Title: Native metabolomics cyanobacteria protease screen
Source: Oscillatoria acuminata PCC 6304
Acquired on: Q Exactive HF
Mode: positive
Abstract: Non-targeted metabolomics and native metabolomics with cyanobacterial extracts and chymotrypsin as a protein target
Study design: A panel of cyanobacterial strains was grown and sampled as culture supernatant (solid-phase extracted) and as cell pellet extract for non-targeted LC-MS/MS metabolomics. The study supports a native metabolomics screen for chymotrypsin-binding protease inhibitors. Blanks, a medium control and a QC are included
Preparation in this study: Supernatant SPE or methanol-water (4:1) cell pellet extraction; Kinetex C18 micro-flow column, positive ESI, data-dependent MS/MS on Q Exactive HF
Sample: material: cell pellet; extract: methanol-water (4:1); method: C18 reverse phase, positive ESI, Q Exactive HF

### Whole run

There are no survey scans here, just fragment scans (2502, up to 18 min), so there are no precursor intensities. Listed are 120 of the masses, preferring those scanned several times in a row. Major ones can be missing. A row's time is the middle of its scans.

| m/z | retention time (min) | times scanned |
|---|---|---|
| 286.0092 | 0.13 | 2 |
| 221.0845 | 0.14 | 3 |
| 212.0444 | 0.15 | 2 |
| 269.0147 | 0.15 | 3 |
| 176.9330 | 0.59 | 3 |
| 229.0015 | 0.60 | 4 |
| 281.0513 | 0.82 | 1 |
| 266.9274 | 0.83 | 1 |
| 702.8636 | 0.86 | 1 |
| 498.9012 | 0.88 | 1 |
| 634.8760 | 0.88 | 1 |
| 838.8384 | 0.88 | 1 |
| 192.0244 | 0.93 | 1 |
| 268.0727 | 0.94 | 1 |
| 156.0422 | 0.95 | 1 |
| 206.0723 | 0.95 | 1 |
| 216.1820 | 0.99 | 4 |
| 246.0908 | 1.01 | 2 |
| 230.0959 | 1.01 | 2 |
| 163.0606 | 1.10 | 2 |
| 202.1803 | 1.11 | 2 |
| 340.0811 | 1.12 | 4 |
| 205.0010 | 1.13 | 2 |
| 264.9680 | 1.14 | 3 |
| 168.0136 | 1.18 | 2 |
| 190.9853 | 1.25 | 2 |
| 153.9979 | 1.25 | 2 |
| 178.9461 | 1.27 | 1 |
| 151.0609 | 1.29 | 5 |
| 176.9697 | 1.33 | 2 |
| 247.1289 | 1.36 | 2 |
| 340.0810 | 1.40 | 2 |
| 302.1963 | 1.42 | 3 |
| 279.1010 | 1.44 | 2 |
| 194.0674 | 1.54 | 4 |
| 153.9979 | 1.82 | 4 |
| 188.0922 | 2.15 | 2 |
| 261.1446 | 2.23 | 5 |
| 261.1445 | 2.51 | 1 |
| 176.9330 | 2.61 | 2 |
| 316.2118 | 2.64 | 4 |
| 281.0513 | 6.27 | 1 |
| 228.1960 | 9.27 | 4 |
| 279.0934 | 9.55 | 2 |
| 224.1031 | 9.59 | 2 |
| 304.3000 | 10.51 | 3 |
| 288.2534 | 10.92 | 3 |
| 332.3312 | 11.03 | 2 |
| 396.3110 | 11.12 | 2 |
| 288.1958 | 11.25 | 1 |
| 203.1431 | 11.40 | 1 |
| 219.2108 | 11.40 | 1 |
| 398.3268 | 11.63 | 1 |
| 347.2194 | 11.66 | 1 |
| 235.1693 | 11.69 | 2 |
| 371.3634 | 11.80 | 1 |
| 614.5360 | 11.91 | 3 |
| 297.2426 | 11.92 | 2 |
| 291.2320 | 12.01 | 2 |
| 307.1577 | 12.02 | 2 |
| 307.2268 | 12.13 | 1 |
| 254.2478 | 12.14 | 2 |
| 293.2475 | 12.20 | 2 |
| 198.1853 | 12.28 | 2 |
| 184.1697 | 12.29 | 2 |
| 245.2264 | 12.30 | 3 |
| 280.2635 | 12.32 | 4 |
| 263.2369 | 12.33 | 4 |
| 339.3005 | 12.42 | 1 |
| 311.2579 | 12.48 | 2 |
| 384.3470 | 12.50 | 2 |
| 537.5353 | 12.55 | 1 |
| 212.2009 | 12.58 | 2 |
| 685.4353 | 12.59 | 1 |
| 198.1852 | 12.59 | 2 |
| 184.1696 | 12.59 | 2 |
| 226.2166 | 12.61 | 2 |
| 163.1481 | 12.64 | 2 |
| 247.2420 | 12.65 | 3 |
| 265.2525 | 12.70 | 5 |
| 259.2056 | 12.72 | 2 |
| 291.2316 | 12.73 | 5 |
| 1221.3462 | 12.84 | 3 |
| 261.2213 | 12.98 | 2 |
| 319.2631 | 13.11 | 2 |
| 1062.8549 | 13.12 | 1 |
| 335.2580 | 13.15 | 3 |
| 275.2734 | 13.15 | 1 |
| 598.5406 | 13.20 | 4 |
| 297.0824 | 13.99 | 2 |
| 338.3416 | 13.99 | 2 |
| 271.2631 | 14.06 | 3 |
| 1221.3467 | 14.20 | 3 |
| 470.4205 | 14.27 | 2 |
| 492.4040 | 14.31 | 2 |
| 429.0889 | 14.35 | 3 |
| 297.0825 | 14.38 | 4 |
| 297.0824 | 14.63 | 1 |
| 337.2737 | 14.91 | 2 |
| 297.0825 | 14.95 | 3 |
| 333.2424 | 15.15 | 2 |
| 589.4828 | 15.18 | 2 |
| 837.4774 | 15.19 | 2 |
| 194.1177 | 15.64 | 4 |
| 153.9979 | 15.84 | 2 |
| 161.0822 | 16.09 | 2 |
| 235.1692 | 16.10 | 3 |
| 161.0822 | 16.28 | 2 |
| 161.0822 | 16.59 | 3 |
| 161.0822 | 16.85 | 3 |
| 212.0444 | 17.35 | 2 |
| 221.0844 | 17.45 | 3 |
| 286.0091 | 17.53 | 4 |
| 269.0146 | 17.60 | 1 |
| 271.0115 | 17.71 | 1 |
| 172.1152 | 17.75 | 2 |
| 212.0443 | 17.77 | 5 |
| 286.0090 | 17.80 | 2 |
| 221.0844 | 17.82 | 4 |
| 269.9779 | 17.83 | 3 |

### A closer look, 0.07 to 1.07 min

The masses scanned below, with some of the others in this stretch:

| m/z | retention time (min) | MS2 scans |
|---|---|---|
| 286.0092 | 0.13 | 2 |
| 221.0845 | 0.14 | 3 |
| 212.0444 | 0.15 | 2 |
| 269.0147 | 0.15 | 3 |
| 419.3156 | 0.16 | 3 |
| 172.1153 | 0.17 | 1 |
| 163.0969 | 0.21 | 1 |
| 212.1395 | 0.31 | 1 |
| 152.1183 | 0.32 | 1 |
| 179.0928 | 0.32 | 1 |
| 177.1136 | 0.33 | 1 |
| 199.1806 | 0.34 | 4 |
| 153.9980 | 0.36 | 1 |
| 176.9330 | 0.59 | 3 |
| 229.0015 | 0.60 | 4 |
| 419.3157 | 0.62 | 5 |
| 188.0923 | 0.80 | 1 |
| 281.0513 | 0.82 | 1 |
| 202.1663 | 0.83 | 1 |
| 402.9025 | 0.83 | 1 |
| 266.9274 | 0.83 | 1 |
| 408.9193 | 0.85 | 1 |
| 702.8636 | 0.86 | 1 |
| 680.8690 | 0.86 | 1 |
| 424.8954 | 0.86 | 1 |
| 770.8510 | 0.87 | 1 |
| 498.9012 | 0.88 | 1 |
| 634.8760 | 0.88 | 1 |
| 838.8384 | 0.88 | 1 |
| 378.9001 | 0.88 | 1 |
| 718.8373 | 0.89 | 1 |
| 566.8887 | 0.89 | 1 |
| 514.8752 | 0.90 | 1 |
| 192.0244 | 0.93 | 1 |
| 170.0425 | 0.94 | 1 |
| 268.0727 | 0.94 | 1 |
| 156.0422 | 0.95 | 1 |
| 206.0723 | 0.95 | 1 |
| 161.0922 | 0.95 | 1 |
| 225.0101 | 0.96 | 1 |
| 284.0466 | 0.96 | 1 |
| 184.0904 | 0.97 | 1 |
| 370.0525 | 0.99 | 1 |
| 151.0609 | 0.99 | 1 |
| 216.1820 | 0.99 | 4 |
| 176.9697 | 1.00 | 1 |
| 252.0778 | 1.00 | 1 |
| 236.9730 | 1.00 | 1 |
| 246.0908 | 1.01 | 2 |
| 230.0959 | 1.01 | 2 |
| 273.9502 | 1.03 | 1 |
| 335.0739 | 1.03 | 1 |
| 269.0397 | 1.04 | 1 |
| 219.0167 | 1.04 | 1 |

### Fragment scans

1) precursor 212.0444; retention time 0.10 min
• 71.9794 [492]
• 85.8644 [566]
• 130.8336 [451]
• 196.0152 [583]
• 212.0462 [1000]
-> Reads as inorganic or metal-containing ion. Estimated probability 0.65.

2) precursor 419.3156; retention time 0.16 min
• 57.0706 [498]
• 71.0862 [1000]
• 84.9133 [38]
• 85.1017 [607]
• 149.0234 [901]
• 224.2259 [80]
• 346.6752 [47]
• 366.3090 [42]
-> Level 4: C26H42O4 | [M+H]+.
Peak formulas, by exact mass: 149.0234 C8H5O3+; 85.1017 C6H13+; 71.0862 C5H11+; 57.0706 C4H9+

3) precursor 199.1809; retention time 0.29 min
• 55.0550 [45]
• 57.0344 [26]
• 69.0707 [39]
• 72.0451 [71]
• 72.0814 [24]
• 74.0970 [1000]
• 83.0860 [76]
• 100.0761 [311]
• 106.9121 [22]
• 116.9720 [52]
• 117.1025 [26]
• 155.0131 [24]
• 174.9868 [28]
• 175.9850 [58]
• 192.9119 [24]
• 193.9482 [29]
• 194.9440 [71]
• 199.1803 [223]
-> C11H23N2O+; most likely C11H22N2O as [M+H]+. No structure assigned. Estimated probability 0.94. Likely class: Organic carbonic acids and derivatives.
Ranked candidates for C11H22N2O [M+H]+: 3-cyclohexyl-1,1-diethylurea, CCN(CC)C(=O)NC1CCCCC1, p=0.20; none of these, p=0.80
Peak formulas, by exact mass: 199.1803 C11H23N2O+ (precursor); 100.0761 C5H10NO+ (loss of C6H13N); 83.0860 C6H11+; 74.0970 C4H12N+; 72.0451 C3H6NO+; 55.0550 C4H7+

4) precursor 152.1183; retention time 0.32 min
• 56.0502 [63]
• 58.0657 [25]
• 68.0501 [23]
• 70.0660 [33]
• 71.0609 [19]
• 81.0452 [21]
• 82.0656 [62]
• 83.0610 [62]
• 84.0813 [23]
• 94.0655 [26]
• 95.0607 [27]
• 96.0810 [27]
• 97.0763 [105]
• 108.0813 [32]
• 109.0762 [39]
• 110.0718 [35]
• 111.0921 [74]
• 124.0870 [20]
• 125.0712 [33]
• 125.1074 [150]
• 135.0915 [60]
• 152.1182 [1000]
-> The ion is C8H14N3+. Estimated probability 0.99.
Peak formulas, by exact mass: 152.1182 C8H14N3+ (precursor); 135.0915 C8H11N2+ (loss of NH3); 125.1074 C7H13N2+ (loss of HCN); 124.0870 C6H10N3+ (loss of C2H4); 111.0921 C6H11N2+ (loss of C2H3N); 110.0718 C5H8N3+ (loss of C3H6); 109.0762 C6H9N2+ (loss of C2H5N); 108.0813 C7H10N+ (loss of CH4N2); 97.0763 C5H9N2+ (loss of C3H5N); 96.0810 C6H10N+ (loss of C2H4N2); 95.0607 C5H7N2+ (loss of C3H7N); 94.0655 C6H8N+ (loss of C2H6N2); 84.0813 C5H10N+ (loss of C3H4N2); 83.0610 C4H7N2+ (loss of C4H7N); 82.0656 C5H8N+ (loss of C3H6N2); 81.0452 C4H5N2+ (loss of C4H9N); 71.0609 C3H7N2+ (loss of C5H7N); 70.0660 C4H8N+ (loss of C4H6N2); 68.0501 C4H6N+ (loss of C4H8N2); 58.0657 C3H8N+ (loss of C5H6N2); 56.0502 C3H6N+ (loss of C5H8N2)

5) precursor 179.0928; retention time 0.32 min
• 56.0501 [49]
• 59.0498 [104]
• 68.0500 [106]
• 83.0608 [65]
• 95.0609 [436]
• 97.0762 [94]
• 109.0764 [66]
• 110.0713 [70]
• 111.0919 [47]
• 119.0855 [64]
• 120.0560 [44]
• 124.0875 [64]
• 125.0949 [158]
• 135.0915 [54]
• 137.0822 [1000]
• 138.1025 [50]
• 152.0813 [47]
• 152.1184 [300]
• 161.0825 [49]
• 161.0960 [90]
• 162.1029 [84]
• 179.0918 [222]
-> The ion is C8H11N4O+. Estimated probability 0.97.
Peak formulas, by exact mass: 179.0918 C8H11N4O+ (precursor); 161.0825 C8H9N4+ (loss of H2O); 152.0813 C7H10N3O+ (loss of HCN); 137.0822 C6H9N4+ (loss of C2H2O); 124.0875 C6H10N3+ (loss of C2HNO); 120.0560 C6H6N3+ (loss of C2H5NO); 111.0919 C6H11N2+ (loss of C2N2O); 110.0713 C5H8N3+ (loss of C3H3NO); 109.0764 C6H9N2+ (loss of C2H2N2O); 97.0762 C5H9N2+ (loss of C3H2N2O); 95.0609 C5H7N2+ (loss of C3H4N2O); 83.0608 C4H7N2+ (loss of C4H4N2O); 68.0500 C4H6N+; 59.0498 C3H7O+; 56.0501 C3H6N+

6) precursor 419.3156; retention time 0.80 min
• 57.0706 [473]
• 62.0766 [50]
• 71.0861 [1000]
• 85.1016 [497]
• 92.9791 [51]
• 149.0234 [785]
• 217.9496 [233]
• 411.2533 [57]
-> Formula C26H42O4 ([M+H]+), rings plus double bonds: 6. No structure assigned.
Peak formulas, by exact mass: 149.0234 C8H5O3+; 85.1016 C6H13+; 71.0861 C5H11+; 57.0706 C4H9+

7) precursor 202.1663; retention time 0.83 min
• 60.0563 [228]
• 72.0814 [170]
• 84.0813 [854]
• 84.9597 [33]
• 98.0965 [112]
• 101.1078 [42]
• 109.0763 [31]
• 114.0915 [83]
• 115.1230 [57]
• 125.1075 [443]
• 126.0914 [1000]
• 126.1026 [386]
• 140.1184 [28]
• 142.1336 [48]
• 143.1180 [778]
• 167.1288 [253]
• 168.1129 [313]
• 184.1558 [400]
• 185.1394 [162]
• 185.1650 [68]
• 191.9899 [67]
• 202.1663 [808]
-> C8H20N5O+; most likely C8H19N5O as [M+H]+. No structure assigned. Estimated probability 0.91.
Peak formulas, by exact mass: 202.1663 C8H20N5O+ (precursor); 185.1394 C8H17N4O+ (loss of NH3); 184.1558 C8H18N5+ (loss of H2O); 167.1288 C8H15N4+ (loss of H2O + NH3); 143.1180 C7H15N2O+ (loss of CH5N3); 142.1336 C7H16N3+ (loss of CH4N2O); 126.1026 C6H12N3+ (loss of C2H8N2O); 125.1075 C7H13N2+ (loss of CH7N3O); 115.1230 C6H15N2+ (loss of C2H5N3O); 114.0915 C6H12NO+ (loss of C2H8N4); 101.1078 C5H13N2+; 98.0965 C6H12N+; 84.0813 C5H10N+; 72.0814 C4H10N+

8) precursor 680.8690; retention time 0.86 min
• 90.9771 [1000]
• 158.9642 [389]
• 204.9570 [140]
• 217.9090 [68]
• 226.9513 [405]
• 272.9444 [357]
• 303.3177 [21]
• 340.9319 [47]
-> Reads as inorganic or metal-containing ion. Estimated probability 0.80.

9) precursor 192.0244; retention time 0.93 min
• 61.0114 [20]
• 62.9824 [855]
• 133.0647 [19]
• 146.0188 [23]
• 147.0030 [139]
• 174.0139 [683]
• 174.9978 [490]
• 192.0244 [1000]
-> Precursor loses NH3 to 174.9978, H2O to 174.0139, CH3NO to 147.0030, C5H7NO3 to 62.9824.

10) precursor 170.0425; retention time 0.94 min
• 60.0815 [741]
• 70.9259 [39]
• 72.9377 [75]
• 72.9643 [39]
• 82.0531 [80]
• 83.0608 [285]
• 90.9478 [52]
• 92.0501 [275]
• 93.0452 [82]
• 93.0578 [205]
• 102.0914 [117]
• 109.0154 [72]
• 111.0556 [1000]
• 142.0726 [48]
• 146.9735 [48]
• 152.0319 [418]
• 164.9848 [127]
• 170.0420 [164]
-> The ion is C5H9NNaO4+. Possibly formed in the source.

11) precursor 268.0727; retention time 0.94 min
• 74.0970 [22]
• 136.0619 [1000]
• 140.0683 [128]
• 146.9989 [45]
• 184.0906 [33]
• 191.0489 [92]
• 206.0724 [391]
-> The ion is C9H15N3NaO3S+. Another ion of the same compound would help confirm this. Estimated probability 0.96.
Peak formulas, by exact mass: 206.0724 C8H13N3NaS+ (loss of CH2O3); 191.0489 C6H11N2O3S+ (loss of C3H4NNa); 146.9989 C5H4N2NaS+; 140.0683 C5H11NNaO2+

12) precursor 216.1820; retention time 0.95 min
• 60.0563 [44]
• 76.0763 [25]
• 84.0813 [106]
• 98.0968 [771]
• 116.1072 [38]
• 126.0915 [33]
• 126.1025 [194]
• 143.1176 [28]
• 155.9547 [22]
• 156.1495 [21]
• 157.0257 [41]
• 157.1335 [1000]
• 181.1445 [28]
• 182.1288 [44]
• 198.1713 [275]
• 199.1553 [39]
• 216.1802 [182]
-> C9H22N5O+; most likely C9H21N5O as [M+H]+. No structure assigned. Estimated probability 0.99. Likely class: Carboxylic acids and derivatives.
Peak formulas, by exact mass: 216.1802 C9H22N5O+ (precursor); 198.1713 C9H20N5+ (loss of H2O); 157.1335 C8H17N2O+ (loss of CH5N3); 126.1025 C6H12N3+ (loss of C3H10N2O); 98.0968 C6H12N+; 84.0813 C5H10N+

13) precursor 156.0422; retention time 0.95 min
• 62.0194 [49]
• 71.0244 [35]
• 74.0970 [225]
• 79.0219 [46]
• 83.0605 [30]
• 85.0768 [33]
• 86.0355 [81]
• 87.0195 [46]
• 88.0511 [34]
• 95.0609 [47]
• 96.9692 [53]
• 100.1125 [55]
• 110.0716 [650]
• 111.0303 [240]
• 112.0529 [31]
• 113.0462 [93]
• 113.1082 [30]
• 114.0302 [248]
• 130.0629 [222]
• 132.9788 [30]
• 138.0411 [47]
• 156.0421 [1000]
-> Fragments with one fitting formula: 71.0244 C2H3N2O+.

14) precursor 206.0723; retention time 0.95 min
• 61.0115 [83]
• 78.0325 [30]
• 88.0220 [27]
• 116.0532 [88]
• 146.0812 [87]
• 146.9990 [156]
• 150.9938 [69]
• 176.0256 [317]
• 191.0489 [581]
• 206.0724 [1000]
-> C8H13N3NaS+; most likely C8H13N3S as [M+Na]+. No structure assigned. Another ion of the same compound would help confirm this. Estimated probability 0.82.
Peak formulas, by exact mass: 206.0724 C8H13N3NaS+ (precursor); 191.0489 C7H10N3NaS+•; 176.0256 C6H7N3NaS+ (loss of C2H6); 146.9990 C5H4N2NaS+ (loss of C3H9N); 116.0532 C5H10NS+ (loss of C3H3N2Na); 88.0220 C3H6NS+; 78.0325 C3H5NNa+; 61.0115 C2H5S+

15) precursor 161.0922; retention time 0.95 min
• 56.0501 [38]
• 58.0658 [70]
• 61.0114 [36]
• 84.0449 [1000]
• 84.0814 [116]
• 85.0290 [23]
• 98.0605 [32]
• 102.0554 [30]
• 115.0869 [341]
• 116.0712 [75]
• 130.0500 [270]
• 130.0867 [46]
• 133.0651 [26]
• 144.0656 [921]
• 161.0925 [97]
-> The ion is C6H13N2O3+. Estimated probability 1.00. Likely class: Carboxylic acids and derivatives.
Peak formulas, by exact mass: 161.0925 C6H13N2O3+ (precursor); 144.0656 C6H10NO3+ (loss of NH3); 130.0500 C5H8NO3+ (loss of CH5N); 116.0712 C5H10NO2+ (loss of CH3NO); 115.0869 C5H11N2O+ (loss of CH2O2); 84.0814 C5H10N+ (loss of CH3NO3); 84.0449 C4H6NO+ (loss of C2H7NO2); 58.0658 C3H8N+

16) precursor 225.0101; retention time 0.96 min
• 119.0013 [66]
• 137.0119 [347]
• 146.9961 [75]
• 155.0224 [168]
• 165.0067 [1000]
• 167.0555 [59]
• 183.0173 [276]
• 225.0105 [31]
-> Tentative composition C7H10KN2O2S+. Estimated probability 0.85.
Peak formulas, by exact mass: 225.0105 C7H10KN2O2S+ (precursor); 165.0067 C5H6KN2O2+ (loss of C2H4S); 155.0224 C4H8KN2O2+ (loss of C3H2S); 146.9961 C5H4KN2O+ (loss of C2H6OS); 137.0119 C4H6KN2O+ (loss of C3H4OS); 119.0013 C4H4KN2+

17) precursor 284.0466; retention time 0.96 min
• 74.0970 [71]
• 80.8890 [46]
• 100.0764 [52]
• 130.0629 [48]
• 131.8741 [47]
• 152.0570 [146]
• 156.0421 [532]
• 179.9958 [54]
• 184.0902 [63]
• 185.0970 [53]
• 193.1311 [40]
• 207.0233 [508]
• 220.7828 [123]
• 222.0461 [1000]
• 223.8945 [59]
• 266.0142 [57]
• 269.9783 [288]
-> The ion is C9H15KN3O3S+. Another ion of the same compound would help confirm this. Estimated probability 0.95.
Peak formulas, by exact mass: 222.0461 C8H13KN3S+ (loss of CH2O3); 207.0233 C7H10KN3S+•; 184.0902 C8H14N3S+ (loss of CHKO3); 156.0421 C5H11KNO2+; 100.0764 C5H10NO+; 74.0970 C4H12N+

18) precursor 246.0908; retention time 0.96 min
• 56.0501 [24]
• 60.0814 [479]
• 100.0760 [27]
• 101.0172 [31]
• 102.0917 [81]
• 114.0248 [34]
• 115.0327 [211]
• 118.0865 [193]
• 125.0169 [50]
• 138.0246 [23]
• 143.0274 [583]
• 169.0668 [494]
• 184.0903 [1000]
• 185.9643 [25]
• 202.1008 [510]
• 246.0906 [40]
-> The ion is C9H16N3O3S+. Estimated probability 0.98.
Ranked candidates for C9H15N3O3S [M+H]+: C[N+](C)(C)C(C(=O)[O-])C(O)c1c[nH]c(=S)[nH]1, p=0.28; none of these, p=0.72
Peak formulas, by exact mass: 246.0906 C9H16N3O3S+ (precursor); 202.1008 C8H16N3OS+ (loss of CO2); 184.0903 C8H14N3S+ (loss of CH2O3); 169.0668 C7H11N3S+•; 143.0274 C5H7N2OS+; 125.0169 C5H5N2S+; 118.0865 C5H12NO2+; 115.0327 C4H7N2S+; 102.0917 C5H12NO+; 60.0814 C3H10N+

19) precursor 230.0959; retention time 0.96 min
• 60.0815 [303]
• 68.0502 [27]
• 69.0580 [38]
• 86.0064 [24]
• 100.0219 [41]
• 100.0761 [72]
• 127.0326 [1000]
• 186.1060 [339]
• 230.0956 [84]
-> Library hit: Ergothioneine; C9H15N3O2S; [M+H]+; C[N+](C)(C)C(Cc1c[nH]c(=S)[nH]1)C(=O)[O-]. A positional isomer or stereoisomer could give the same spectrum.
Peak formulas, by exact mass: 230.0956 C9H16N3O2S+ (precursor); 186.1060 C8H16N3S+ (loss of CO2); 127.0326 C5H7N2S+; 100.0219 C4H6NS+; 86.0064 C3H4NS+; 68.0502 C4H6N+; 60.0815 C3H10N+ protonated trimethylamine

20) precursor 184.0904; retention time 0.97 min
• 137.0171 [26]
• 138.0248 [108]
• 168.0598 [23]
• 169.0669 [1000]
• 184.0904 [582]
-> Comes out with scan 14, and together they fit one molecule, C8H13N3S, as [M+Na]+ there and [M+H]+ here. So this ion is probably C8H14N3S+.
Peak formulas, by exact mass: 184.0904 C8H14N3S+ (precursor); 169.0669 C7H11N3S+•; 138.0248 C6H6N2S+•

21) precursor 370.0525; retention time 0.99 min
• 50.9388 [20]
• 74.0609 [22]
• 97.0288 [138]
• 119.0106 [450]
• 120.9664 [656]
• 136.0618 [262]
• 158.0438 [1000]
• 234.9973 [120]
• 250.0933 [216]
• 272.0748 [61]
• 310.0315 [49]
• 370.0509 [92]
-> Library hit: adenosine 5'-monophosphate; C10H14N5O7P; [M+Na]+; OC1C(COP(=O)(O)O)OC(n2cnc3c(N)ncnc32)C1O.
Peak formulas, by exact mass: 370.0509 C10H14N5NaO7P+ (precursor); 119.0106 C5H4NaO2+; 97.0288 C5H5O2+

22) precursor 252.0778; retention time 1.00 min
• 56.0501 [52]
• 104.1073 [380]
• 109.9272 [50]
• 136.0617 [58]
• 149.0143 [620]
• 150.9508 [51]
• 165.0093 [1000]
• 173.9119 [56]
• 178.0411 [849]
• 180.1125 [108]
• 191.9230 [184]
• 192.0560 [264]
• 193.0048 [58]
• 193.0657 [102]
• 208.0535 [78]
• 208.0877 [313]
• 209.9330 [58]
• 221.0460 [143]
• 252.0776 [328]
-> Comes out with scan 19, and together they fit one molecule, C9H15N3O2S, as [M+H]+ there and [M+Na]+ here. The ion is then C9H15N3NaO2S+.
Peak formulas, by exact mass: 252.0776 C9H15N3NaO2S+ (precursor); 208.0877 C8H15N3NaS+ (loss of CO2); 193.0048 C6H6N2NaO2S+ (loss of C3H9N); 178.0411 C6H9N3NaS+ (loss of C3H6O2); 165.0093 C5H6N2NaOS+ (loss of C4H9NO); 149.0143 C5H6N2NaS+; 104.1073 C5H14NO+; 56.0501 C3H6N+

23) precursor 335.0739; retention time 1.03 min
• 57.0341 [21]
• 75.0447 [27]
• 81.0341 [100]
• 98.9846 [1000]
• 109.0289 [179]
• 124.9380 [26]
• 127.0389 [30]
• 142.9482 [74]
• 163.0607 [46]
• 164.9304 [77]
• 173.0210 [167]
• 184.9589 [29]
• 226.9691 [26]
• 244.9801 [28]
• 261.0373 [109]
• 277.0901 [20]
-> C9H20O11P+; most likely C9H19O11P as [M+H]+. No structure assigned. Estimated probability 0.98. Likely class: Glycerophospholipids.
Ranked candidates for C9H19O11P [M+H]+: Glycerylphosphoinositol, O=P(O)(OCC(O)CO)OC1C(O)C(O)C(O)C(O)C1O, p=0.39; O=P(O)(OCC(O)CO)OC1OC(CO)C(O)C(O)C1O, p=0.04; O=P(O)(OC(CO)CO)OC1C(O)C(O)C(O)C(O)C1O (in silico), p=0.03; none of these, p=0.54
Peak formulas, by exact mass: 261.0373 C6H14O9P+ (loss of C3H6O2); 173.0210 C3H10O6P+; 163.0607 C6H11O5+; 109.0289 C6H5O2+; 98.9846 H4O4P+; 81.0341 C5H5O+

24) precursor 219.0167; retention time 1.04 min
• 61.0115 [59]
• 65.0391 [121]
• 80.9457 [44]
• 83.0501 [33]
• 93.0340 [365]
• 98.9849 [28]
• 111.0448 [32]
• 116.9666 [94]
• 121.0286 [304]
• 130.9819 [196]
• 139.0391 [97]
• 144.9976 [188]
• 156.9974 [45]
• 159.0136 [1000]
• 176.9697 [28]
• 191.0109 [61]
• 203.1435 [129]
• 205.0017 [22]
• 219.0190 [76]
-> Fragments with one fitting formula: 139.0391 C7H7O3+, 65.0391 C5H5+.

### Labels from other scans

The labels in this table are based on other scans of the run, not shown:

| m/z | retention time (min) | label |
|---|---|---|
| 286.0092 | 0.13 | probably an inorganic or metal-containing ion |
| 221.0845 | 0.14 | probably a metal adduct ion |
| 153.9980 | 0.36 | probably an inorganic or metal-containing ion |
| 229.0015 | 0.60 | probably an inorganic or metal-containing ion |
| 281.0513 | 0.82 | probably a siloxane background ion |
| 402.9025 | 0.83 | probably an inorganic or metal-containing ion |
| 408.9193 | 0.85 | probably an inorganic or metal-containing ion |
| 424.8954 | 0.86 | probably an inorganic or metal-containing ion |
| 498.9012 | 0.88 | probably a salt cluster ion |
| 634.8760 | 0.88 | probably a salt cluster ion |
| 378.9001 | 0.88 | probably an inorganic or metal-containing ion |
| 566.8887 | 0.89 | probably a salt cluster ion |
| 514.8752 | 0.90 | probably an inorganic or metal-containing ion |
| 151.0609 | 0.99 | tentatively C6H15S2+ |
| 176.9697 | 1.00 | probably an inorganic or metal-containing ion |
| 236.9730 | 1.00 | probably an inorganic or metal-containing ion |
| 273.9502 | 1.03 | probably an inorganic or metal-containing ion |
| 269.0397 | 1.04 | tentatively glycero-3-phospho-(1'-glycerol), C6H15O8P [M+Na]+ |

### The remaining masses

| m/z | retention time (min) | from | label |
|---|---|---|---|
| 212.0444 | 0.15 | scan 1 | probably an inorganic or metal-containing ion |
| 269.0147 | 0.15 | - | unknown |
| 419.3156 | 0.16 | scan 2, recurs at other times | probably C26H42O4 [M+H]+ (perhaps background, or a peak's tail) |
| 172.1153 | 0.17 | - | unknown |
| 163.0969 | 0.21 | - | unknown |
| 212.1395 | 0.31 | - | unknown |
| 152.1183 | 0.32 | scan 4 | C8H14N3+ |
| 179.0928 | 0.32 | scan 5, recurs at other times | C8H11N4O+ (perhaps background, or a peak's tail) |
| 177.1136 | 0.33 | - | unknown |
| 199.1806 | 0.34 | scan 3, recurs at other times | probably C11H22N2O [M+H]+ (perhaps background, or a peak's tail) |
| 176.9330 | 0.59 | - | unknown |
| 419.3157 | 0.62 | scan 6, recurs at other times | probably C26H42O4 [M+H]+ (perhaps background, or a peak's tail) |
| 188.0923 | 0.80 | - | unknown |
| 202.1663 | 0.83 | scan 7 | probably C8H19N5O [M+H]+ |
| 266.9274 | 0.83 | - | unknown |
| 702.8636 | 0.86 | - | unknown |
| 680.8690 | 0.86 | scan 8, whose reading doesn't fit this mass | unknown |
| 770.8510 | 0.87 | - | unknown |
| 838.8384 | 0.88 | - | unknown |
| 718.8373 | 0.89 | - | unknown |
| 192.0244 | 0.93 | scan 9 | unknown |
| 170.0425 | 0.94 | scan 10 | probably C5H9NNaO4+ |
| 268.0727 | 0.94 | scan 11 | probably C9H15N3NaO3S+ |
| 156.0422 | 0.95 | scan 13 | unknown |
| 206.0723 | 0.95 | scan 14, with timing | probably [M+Na]+ of the molecule that gives 184.0904 (C8H13N3S) |
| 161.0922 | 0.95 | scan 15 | C6H13N2O3+ |
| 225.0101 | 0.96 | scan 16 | tentatively C7H10KN2O2S+ |
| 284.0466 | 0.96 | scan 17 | probably C9H15KN3O3S+ |
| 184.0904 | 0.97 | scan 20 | probably C8H13N3S [M+H]+ |
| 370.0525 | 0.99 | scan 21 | putatively adenosine 5'-monophosphate, C10H14N5O7P [M+Na]+ |
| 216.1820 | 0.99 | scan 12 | probably C9H21N5O [M+H]+ |
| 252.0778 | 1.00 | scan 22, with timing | probably [M+Na]+ of the molecule that gives 230.0959 (putatively Ergothioneine) |
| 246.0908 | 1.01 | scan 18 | C9H16N3O3S+ |
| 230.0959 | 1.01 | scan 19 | putatively Ergothioneine, C9H15N3O2S [M+H]+ |
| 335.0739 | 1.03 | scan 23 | probably C9H19O11P [M+H]+ |
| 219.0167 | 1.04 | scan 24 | unknown |

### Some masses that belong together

- At 0.97 min, 2 masses probably come from one molecule, C8H13N3S: 184.0904 [M+H]+ and 206.0723 [M+Na]+.
- At 1.01 min, 2 masses probably come from one molecule, putatively Ergothioneine (C9H15N3O2S): 230.0959 [M+H]+ and 252.0778 [M+Na]+.